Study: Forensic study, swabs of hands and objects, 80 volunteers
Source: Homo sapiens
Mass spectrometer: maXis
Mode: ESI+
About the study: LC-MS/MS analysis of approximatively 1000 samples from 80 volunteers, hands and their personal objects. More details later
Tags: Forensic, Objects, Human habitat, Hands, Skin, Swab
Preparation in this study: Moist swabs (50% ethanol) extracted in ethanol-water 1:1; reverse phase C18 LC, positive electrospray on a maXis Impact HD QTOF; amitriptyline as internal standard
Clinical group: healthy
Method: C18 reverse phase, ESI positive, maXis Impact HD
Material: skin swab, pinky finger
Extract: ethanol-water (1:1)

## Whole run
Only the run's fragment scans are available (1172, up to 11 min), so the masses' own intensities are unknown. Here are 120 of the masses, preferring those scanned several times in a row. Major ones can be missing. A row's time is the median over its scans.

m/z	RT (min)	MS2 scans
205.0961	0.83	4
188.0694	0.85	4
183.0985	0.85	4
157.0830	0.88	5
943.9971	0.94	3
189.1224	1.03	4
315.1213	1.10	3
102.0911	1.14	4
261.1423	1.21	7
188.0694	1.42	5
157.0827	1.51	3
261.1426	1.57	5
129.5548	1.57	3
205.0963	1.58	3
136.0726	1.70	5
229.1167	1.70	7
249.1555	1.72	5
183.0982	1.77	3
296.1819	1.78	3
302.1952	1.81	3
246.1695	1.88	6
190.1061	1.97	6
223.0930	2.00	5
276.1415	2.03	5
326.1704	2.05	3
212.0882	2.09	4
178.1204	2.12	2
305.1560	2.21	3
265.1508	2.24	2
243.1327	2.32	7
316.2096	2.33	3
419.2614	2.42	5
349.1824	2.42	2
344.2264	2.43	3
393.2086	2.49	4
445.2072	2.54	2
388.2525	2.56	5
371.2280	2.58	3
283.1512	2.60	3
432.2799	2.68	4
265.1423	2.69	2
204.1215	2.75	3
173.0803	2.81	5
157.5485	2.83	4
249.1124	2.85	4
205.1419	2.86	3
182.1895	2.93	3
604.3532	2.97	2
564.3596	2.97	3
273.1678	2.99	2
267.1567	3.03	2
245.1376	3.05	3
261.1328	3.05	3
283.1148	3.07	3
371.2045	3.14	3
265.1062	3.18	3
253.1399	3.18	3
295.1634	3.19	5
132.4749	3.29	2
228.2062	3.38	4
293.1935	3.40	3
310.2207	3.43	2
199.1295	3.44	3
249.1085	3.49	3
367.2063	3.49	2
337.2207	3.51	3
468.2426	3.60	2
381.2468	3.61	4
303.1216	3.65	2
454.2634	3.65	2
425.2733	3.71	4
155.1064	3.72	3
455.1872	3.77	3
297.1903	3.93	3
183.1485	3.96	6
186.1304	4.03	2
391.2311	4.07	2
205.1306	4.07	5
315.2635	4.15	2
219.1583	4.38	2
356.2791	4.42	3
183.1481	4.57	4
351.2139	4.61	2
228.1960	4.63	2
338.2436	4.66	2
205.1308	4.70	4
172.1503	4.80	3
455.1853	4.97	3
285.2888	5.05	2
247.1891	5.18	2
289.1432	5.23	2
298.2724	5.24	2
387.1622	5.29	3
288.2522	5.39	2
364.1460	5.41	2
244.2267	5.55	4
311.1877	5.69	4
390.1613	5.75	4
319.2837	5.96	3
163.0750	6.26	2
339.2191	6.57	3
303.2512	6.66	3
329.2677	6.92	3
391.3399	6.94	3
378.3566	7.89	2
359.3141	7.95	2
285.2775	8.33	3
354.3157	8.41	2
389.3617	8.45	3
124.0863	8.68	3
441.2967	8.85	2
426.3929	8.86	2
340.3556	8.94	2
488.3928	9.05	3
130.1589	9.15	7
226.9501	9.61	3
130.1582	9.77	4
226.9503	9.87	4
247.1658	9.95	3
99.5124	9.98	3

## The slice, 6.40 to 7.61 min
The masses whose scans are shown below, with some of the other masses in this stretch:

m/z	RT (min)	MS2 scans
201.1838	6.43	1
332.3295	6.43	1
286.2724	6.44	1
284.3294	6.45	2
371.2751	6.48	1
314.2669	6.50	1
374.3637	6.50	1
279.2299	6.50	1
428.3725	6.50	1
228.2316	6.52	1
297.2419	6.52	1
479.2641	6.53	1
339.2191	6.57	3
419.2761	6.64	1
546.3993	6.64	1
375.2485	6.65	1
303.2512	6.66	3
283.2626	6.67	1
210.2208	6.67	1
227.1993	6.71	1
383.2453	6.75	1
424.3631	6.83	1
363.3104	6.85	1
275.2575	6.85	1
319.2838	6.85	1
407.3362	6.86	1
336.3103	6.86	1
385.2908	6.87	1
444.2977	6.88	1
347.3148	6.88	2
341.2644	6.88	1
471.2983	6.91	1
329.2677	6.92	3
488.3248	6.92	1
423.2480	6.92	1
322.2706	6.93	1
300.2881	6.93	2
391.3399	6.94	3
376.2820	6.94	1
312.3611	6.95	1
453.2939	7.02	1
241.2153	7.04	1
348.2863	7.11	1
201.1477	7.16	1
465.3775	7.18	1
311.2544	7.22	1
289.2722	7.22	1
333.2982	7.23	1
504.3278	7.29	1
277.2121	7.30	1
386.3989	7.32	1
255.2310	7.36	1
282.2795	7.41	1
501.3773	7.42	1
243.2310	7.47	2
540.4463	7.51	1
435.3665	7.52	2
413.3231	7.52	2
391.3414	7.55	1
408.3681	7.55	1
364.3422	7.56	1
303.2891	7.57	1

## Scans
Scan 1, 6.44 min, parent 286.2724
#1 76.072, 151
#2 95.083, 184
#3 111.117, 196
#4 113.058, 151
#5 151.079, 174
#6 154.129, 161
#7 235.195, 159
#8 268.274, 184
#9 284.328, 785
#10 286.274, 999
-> Ion formula probably C17H36NO2+. Some main peaks are unassigned, so the spectrum may be mixed.

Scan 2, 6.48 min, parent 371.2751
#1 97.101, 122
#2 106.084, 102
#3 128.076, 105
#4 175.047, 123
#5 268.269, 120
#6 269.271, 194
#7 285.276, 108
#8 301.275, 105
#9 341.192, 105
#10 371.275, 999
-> Ion formula probably C19H40NaO5+. This ion alone may not settle the call.

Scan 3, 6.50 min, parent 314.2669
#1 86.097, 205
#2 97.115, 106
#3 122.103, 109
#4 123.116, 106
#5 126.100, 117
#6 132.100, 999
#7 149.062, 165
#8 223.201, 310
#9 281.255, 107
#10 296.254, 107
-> Likely formula C18H35NO3 ([M+H]+, ion C18H36NO3+). Some main peaks are unassigned, so the spectrum may be mixed.

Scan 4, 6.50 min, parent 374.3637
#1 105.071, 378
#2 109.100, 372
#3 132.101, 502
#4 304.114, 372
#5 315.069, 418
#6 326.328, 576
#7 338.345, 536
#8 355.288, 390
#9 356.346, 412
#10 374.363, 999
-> Ion formula probably C22H48NO3+. The call may need more than this one scan. Some main peaks are unassigned, so the spectrum may be mixed.

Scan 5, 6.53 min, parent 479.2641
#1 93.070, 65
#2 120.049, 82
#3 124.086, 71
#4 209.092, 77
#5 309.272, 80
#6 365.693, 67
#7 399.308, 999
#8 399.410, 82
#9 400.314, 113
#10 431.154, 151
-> Tentatively CCCCCCCCCCCCCOCCOCCOCCOCCOS(=O)(=O)O or a related isomer (C21H44O8S, [M+Na]+). A better scan would help confirm this. (p = 0.66).
Assigned peaks:
93.070 = C7H9+
399.308 = C21H44NaO5+ (SO3 lost)

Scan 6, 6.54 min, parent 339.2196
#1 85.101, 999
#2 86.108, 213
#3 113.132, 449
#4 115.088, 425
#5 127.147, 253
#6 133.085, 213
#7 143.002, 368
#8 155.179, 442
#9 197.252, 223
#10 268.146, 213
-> Ion formula probably C16H35O5S+.

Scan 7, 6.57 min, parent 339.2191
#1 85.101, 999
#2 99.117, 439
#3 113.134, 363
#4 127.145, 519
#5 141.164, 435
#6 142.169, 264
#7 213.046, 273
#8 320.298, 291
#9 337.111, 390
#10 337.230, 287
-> By mass alone: 141.164 C10H21+, 99.117 C7H15+, 85.101 C6H13+. No formula scored well. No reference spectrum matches.

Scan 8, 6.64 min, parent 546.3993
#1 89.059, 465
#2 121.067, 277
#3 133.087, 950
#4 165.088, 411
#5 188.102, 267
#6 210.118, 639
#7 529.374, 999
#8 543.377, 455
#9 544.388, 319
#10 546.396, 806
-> Neutral losses: NH3 to 529.374. By mass alone: 89.059 C4H9O2+. No formula scored well. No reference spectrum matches.

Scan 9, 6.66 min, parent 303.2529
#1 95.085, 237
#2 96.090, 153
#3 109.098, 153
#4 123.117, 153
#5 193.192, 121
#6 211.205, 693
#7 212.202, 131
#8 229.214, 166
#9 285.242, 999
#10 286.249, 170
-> A weak lead: MG 14:0, C17H34O4, [M+H]+. (p = 0.62).
Assigned peaks:
95.085 = C7H11+
123.117 = C9H15+
211.205 = C14H27O+ (C3H8O3 lost)
285.242 = C17H33O3+ (H2O lost)

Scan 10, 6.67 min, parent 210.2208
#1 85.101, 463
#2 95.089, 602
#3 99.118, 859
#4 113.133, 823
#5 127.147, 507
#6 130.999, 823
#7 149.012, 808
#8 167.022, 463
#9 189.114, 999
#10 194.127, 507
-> Ion formula probably C14H28N+. Some main peaks are unassigned, so the spectrum may be mixed.

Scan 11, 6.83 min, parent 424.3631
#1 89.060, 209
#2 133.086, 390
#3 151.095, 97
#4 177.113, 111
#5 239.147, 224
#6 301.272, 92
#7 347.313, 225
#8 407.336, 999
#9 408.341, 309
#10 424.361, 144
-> Likely Laureth-5, CCCCCCCCCCCCOCCOCCOCCOCCOCCO or a close isomer (C22H46O6, [M+NH4]+). (p = 0.78). Likely class: Organooxygen compounds.
Assigned peaks:
151.095 = C6H15O4+
239.147 = C10H23O6+
347.313 = C20H43O4+ (C2H7NO2 lost)
407.336 = C22H47O6+ (NH3 lost)
424.361 = C22H50NO6+ precursor

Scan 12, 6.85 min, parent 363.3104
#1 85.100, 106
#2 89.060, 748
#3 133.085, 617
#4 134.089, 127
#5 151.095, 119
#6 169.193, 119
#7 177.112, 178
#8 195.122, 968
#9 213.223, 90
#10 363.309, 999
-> C20H42O5, [M+H]+: 3,6,9,12-Tetraoxatetracosan-1-ol or an isomer (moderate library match). CCCCCCCCCCCCOCCOCCOCCOCCO Chain isomers are possible.
Assigned peaks:
195.122 = C8H19O5+
363.309 = C20H43O5+ precursor

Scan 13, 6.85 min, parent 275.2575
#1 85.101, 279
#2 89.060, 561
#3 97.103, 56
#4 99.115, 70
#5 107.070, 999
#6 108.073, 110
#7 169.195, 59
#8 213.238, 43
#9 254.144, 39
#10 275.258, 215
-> Likely 2-(2-dodecoxyethoxy)ethanol, CCCCCCCCCCCCOCCOCCO or a close isomer (C16H34O3, [M+H]+). (p = 0.73). Likely class: Organooxygen compounds.
Assigned peaks:
85.101 = C6H13+
107.070 = C4H11O3+
169.195 = C12H25+
275.258 = C16H35O3+ precursor

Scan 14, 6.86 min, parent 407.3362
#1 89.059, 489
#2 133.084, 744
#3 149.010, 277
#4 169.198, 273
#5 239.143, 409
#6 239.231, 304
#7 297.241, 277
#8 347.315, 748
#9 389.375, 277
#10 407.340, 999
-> Appears at about the same time as scan 11, and together they fit one molecule, C22H46O6, as [M+NH4]+ there and [M+H]+ here. Going by this scan only: Neutral losses: C2H4O2 to 347.315. By mass alone: 89.059 C4H9O2+. No formula scored well. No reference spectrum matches.

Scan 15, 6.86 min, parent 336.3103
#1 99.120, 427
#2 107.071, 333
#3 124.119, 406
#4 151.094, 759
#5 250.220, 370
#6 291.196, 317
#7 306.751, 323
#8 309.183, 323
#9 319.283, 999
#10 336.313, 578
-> Neutral losses: NH3 to 319.283. No formula scored well. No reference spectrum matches.

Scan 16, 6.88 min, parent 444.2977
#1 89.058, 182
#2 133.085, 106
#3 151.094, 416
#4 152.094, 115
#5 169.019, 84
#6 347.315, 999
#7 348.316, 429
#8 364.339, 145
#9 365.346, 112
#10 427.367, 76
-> The ion is C20H46NO7S+. This ion alone may not settle the call.

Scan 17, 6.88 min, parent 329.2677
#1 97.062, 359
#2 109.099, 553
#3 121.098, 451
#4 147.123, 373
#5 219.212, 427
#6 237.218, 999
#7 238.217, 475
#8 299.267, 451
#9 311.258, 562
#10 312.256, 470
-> Ion formula probably C19H37O4+. Some main peaks are unassigned, so the spectrum may be mixed.

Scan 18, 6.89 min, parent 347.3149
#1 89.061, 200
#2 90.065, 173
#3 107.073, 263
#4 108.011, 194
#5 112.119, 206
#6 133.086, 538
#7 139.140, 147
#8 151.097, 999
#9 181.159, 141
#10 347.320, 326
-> Likely formula C20H42O4 ([M+H]+, ion C20H43O4+).

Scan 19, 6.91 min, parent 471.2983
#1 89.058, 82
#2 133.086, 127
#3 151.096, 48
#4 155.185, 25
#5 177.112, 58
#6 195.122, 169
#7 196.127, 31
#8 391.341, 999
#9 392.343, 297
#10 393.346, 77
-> Tentatively CCCCCCCCCCCCCCOCCOCCOCCOCCOS(=O)(=O)O or a related isomer (C22H46O8S, [M+H]+). (p = 0.70). Likely class: Organic sulfuric acids and derivatives.
Assigned peaks:
89.058 = C4H9O2+
133.086 = C6H13O3+
151.096 = C6H15O4+
177.112 = C8H17O4+
195.122 = C8H19O5+
391.341 = C22H47O5+ (SO3 lost)

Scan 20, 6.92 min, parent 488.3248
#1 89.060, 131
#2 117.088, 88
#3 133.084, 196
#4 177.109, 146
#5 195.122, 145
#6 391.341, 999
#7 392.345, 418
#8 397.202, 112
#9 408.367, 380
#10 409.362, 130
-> Comes out with scan 19, and together they fit one molecule, C22H46O8S, as [M+H]+ there and [M+NH4]+ here. That would make the ion C22H50NO8S+.
Assigned peaks:
89.060 = C4H9O2+
133.084 = C6H13O3+
195.122 = C8H19O5+
391.341 = C22H47O5+ (H3NO3S lost)

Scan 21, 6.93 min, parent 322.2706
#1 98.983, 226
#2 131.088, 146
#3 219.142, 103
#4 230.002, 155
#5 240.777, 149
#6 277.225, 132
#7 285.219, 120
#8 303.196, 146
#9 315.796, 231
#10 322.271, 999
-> The ion is C18H37NNaO2+. This ion alone may not settle the call.

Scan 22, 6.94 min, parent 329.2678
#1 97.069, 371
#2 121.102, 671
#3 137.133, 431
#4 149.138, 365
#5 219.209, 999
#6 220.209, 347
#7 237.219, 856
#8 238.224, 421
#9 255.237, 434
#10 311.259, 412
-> A weak lead: MG 16:1, C19H36O4, [M+H]+. Some main peaks are unassigned, so the spectrum may be mixed.

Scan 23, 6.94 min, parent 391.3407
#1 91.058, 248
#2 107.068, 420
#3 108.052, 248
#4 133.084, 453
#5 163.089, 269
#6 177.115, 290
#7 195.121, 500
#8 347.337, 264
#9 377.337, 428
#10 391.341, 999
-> Ion formula probably C22H47O5+. A better scan would help confirm this. Some main peaks are unassigned, so the spectrum may be mixed.

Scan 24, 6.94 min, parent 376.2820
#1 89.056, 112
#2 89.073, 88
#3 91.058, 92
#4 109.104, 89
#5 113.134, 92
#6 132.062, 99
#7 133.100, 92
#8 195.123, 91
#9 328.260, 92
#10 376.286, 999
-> Ion formula probably C23H38NO3+. A better scan would help confirm this.

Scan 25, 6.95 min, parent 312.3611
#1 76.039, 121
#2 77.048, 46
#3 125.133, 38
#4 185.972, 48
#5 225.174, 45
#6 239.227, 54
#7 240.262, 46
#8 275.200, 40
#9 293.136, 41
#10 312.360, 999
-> By mass alone: 76.039 C2H6NO2+. No formula scored well. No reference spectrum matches.

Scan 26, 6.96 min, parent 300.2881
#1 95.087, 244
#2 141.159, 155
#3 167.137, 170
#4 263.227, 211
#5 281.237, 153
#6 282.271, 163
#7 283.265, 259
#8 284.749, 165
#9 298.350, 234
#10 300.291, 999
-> The ion is C18H38NO2+. Some main peaks are unassigned, so the spectrum may be mixed.

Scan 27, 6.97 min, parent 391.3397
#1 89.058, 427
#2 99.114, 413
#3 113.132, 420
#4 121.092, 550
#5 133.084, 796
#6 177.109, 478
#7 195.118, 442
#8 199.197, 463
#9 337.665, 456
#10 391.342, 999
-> Ion formula probably C22H47O5+. A better scan would help confirm this. Some main peaks are unassigned, so the spectrum may be mixed.

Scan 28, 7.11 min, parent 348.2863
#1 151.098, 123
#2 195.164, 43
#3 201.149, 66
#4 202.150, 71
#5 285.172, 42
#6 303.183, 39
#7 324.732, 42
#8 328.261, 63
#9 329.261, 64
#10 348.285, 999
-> The ion is C20H39NNaO2+. This ion alone may not settle the call.

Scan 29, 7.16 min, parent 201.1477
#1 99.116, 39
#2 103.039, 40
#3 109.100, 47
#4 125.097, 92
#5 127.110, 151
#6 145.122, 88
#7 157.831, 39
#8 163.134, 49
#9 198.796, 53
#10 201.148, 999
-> Ion formula probably C11H21O3+.

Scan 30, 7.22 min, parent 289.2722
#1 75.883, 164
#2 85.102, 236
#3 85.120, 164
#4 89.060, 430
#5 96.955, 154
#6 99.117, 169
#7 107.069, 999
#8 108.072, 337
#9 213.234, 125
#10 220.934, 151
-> Likely formula C17H36O3 ([M+H]+, ion C17H37O3+). A better scan would help confirm this. (p = 0.91).
Possible structures for C17H36O3 [M+H]+ (probability):
2-(2-tridecoxyethoxy)ethanol, CCCCCCCCCCCCCOCCOCCO (0.35)
2-[2-(11-methyldodecoxy)ethoxy]ethanol, CC(C)CCCCCCCCCCOCCOCCO (0.04)
not listed (0.61)
Assigned peaks:
85.102 = C6H13+
99.117 = C7H15+
107.069 = C4H11O3+

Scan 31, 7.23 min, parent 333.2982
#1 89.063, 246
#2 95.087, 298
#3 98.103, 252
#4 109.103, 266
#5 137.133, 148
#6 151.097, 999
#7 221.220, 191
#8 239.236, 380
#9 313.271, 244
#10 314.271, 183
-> Likely formula C19H40O4 ([M+H]+, ion C19H41O4+). Some main peaks are unassigned, so the spectrum may be mixed.

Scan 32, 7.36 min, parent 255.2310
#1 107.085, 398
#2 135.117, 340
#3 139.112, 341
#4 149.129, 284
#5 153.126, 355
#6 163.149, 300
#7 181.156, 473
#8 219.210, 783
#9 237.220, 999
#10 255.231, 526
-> The ion is C16H31O2+. (p = 1.00).
Assigned peaks:
107.085 = C8H11+
135.117 = C10H15+
139.112 = C9H15O+
153.126 = C10H17O+
219.210 = C16H27+ (2 H2O lost)
237.220 = C16H29O+ (H2O lost)
255.231 = C16H31O2+ precursor

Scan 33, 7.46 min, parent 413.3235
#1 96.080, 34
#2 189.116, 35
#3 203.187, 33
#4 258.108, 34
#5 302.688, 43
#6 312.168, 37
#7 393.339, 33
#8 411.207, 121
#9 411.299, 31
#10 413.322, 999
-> Ion formula probably C22H46NaO5+. This ion alone may not settle the call.

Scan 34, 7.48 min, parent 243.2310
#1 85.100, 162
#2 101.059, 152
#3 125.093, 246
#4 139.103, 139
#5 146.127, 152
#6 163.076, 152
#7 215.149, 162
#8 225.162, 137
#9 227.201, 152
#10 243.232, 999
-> Likely formula C15H30O2 ([M+H]+, ion C15H31O2+).

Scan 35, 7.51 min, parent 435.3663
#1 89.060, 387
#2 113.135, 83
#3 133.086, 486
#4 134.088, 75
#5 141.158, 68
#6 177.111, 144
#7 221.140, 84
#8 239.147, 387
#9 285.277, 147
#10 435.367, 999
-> Likely formula C24H50O6 ([M+H]+, ion C24H51O6+). (p = 0.97). Likely class: Organooxygen compounds.
Possible structures for C24H50O6 [M+H]+ (probability):
CCCCCCCCCCCCCCOCCOCCOCCOCCOCCO (0.47)
not listed (0.53)
Assigned peaks:
239.147 = C10H23O6+
285.277 = C18H37O2+
435.367 = C24H51O6+ precursor

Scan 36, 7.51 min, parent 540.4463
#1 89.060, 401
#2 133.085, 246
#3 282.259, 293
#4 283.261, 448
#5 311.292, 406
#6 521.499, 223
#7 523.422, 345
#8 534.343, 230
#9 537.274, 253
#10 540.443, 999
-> Ion formula probably C28H62NO8+. A better scan would help confirm this. Some main peaks are unassigned, so the spectrum may be mixed.

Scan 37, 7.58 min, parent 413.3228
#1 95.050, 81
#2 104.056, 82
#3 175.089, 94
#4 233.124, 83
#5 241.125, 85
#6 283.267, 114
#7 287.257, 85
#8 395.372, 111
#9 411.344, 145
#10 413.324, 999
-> Ion formula probably C22H46NaO5+. This ion alone may not settle the call.

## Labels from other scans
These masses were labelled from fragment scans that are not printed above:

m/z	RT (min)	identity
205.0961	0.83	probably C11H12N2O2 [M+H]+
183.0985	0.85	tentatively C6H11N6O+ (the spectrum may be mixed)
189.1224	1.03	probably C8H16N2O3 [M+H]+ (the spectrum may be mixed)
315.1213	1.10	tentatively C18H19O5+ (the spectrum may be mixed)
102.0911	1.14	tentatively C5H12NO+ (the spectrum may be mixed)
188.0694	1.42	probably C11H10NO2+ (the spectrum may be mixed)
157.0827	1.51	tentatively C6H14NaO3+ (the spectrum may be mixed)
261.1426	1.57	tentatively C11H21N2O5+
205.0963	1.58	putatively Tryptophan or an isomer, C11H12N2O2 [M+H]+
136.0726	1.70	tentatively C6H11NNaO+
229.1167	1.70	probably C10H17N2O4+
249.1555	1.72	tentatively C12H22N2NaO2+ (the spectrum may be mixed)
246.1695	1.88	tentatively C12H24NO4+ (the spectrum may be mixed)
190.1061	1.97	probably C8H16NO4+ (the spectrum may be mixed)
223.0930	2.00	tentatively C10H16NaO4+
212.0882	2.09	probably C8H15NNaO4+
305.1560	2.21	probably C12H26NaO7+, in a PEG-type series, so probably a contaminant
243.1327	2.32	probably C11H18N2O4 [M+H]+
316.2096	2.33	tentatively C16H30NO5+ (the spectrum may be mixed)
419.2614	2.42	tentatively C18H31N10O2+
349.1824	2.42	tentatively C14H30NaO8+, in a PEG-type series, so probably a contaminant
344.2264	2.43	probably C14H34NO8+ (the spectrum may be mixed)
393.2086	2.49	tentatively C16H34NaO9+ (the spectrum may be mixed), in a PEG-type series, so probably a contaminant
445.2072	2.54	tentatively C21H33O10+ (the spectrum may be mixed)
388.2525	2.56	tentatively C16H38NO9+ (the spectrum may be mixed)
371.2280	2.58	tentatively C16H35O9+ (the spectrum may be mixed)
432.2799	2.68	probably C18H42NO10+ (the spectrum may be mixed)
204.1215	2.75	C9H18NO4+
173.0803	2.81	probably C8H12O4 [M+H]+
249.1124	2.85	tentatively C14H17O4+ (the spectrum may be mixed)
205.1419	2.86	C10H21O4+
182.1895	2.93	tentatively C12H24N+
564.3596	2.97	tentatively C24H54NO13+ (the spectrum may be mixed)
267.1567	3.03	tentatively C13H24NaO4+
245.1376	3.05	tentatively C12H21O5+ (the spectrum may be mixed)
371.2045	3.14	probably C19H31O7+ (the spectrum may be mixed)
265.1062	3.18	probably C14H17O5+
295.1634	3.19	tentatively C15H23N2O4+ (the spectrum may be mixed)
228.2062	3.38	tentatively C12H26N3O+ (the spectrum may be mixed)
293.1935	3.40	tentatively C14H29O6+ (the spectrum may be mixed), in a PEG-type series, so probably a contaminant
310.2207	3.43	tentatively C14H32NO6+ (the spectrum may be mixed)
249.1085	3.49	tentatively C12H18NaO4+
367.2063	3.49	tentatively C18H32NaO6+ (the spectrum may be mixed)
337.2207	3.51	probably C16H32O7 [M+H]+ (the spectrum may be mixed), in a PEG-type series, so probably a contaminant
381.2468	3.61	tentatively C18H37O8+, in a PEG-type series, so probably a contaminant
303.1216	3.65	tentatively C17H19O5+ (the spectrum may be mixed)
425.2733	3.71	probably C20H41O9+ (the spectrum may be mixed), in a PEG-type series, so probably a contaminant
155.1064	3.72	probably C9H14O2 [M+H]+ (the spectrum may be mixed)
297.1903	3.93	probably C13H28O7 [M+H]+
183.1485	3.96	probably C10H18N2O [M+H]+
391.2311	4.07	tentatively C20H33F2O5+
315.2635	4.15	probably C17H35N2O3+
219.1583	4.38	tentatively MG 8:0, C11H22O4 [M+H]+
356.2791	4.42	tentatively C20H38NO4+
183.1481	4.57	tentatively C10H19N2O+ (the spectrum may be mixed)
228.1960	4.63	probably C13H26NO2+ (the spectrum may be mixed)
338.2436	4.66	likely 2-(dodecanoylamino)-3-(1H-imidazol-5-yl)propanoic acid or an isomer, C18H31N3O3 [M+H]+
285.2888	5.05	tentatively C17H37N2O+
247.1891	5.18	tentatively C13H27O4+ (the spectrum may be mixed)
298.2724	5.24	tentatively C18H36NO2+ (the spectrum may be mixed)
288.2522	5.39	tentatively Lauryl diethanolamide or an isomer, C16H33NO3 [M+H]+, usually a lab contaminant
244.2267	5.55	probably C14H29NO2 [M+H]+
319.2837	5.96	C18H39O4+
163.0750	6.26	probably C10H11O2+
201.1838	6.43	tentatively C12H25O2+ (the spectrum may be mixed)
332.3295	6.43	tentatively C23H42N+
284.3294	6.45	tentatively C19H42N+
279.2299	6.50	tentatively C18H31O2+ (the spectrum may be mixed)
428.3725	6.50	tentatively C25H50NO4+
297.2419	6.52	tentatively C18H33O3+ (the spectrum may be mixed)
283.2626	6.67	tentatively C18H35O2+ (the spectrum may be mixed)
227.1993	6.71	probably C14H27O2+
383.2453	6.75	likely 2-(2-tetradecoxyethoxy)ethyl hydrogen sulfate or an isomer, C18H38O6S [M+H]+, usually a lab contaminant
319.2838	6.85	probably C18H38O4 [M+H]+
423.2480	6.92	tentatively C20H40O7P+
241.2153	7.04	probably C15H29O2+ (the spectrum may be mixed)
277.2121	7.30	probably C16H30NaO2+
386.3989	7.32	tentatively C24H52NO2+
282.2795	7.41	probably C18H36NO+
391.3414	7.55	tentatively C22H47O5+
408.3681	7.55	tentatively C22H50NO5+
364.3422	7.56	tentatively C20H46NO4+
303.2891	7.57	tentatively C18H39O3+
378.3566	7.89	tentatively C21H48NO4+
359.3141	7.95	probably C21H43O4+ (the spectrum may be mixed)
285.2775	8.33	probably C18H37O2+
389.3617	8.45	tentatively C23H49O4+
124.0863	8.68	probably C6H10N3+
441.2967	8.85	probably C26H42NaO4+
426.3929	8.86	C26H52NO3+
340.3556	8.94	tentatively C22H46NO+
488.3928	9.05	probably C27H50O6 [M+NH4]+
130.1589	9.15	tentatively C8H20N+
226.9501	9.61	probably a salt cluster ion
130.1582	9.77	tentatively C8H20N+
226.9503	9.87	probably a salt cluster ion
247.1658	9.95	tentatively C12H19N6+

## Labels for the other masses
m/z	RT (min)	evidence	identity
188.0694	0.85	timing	probably [M+H-NH3]+ of the molecule that gives 205.0961 (C11H12N2O2)
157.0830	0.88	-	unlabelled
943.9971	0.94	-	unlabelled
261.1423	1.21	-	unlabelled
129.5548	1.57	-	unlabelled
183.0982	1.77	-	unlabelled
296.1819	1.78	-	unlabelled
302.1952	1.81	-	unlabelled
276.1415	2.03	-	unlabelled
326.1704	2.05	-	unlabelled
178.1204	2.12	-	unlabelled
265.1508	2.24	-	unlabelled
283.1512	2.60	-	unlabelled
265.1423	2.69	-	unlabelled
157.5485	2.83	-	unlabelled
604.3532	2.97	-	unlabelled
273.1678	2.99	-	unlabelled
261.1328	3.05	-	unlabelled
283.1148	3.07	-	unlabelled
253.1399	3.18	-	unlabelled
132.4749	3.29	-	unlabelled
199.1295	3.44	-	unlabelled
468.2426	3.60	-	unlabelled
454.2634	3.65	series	probably a PEG-type polymer or detergent, one of a series 44.026 Da apart in neutral mass
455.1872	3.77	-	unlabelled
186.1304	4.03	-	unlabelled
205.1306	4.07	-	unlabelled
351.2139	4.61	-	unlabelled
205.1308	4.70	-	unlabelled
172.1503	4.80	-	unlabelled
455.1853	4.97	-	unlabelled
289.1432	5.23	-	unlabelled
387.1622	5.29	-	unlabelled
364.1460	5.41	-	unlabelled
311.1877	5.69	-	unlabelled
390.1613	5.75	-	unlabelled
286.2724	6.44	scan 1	tentatively C17H36NO2+ (the spectrum may be mixed)
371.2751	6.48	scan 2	tentatively C19H40NaO5+
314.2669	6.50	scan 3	probably C18H35NO3 [M+H]+ (the spectrum may be mixed)
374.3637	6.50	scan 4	tentatively C22H48NO3+ (the spectrum may be mixed)
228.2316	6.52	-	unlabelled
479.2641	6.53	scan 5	tentatively CCCCCCCCCCCCCOCCOCCOCCOCCOS(=O)(=O)O or an isomer, C21H44O8S [M+Na]+, usually a lab contaminant
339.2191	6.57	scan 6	tentatively C16H35O5S+
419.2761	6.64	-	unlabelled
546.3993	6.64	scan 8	unlabelled
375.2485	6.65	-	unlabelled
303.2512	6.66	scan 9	tentatively MG 14:0, C17H34O4 [M+H]+
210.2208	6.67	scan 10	tentatively C14H28N+ (the spectrum may be mixed)
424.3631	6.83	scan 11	likely Laureth-5 or an isomer, C22H46O6 [M+NH4]+, usually a lab contaminant
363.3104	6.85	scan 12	tentatively 3,6,9,12-Tetraoxatetracosan-1-ol or an isomer, C20H42O5 [M+H]+, usually a lab contaminant
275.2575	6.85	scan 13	likely 2-(2-dodecoxyethoxy)ethanol or an isomer, C16H34O3 [M+H]+, usually a lab contaminant
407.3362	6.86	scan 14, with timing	probably [M+H]+ of the molecule that gives 424.3631 (likely Laureth-5 or an isomer), usually a lab contaminant
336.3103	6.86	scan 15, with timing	probably [M+NH4]+ of the molecule that gives 319.2838 (C18H38O4)
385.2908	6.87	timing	probably [M+Na]+ of the molecule that gives 363.3104 (tentatively 3,6,9,12-Tetraoxatetracosan-1-ol or an isomer), usually a lab contaminant
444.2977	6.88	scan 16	probably C20H46NO7S+
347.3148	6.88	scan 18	probably C20H42O4 [M+H]+
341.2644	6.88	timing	probably [M+Na]+ of the molecule that gives 319.2838 (C18H38O4)
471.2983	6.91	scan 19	tentatively CCCCCCCCCCCCCCOCCOCCOCCOCCOS(=O)(=O)O or an isomer, C22H46O8S [M+H]+, usually a lab contaminant
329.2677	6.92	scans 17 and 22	tentatively MG 16:1, C19H36O4 [M+H]+ (the spectrum may be mixed)
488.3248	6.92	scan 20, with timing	probably [M+NH4]+ of the molecule that gives 471.2983 (tentatively CCCCCCCCCCCCCCOCCOCCOCCOCCOS(=O)(=O)O or an isomer), usually a lab contaminant
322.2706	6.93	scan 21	probably C18H37NNaO2+
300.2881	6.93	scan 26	probably C18H38NO2+ (the spectrum may be mixed)
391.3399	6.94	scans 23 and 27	tentatively C22H47O5+ (the spectrum may be mixed)
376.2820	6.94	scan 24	tentatively C23H38NO3+
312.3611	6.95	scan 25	unlabelled
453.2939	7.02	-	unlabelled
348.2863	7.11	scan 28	probably C20H39NNaO2+
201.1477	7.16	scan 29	tentatively C11H21O3+
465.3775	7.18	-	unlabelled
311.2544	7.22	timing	probably [M+Na]+ of the molecule that gives 289.2722 (C17H36O3)
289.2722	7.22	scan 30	probably C17H36O3 [M+H]+
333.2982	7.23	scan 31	probably C19H40O4 [M+H]+ (the spectrum may be mixed)
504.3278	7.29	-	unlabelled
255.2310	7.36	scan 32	C16H31O2+
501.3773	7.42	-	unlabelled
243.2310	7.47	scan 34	probably C15H30O2 [M+H]+
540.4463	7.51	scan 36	tentatively C28H62NO8+ (the spectrum may be mixed)
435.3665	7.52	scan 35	probably C24H50O6 [M+H]+
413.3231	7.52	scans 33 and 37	tentatively C22H46NaO5+
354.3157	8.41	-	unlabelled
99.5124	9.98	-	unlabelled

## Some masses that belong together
- At 0.83 min, 2 masses probably come from one molecule, C11H12N2O2: 205.0961 [M+H]+ and 188.0694 [M+H-NH3]+.
- At 6.83 min, 2 masses probably come from one molecule, likely Laureth-5 or an isomer (C22H46O6), usually a lab contaminant: 424.3631 [M+NH4]+ and 407.3362 [M+H]+.
- At 6.85 min, 2 masses probably come from one molecule, tentatively 3,6,9,12-Tetraoxatetracosan-1-ol or an isomer (C20H42O5), usually a lab contaminant: 363.3104 [M+H]+ and 385.2908 [M+Na]+.
- At 6.85 min, 3 masses probably come from one molecule, C18H38O4: 319.2838 [M+H]+, 341.2644 [M+Na]+ and 336.3103 [M+NH4]+.
- At 6.91 min, 2 masses probably come from one molecule, tentatively CCCCCCCCCCCCCCOCCOCCOCCOCCOS(=O)(=O)O or an isomer (C22H46O8S), usually a lab contaminant: 471.2983 [M+H]+ and 488.3248 [M+NH4]+.
- At 7.22 min, 2 masses probably come from one molecule, C17H36O3: 289.2722 [M+H]+ and 311.2544 [M+Na]+.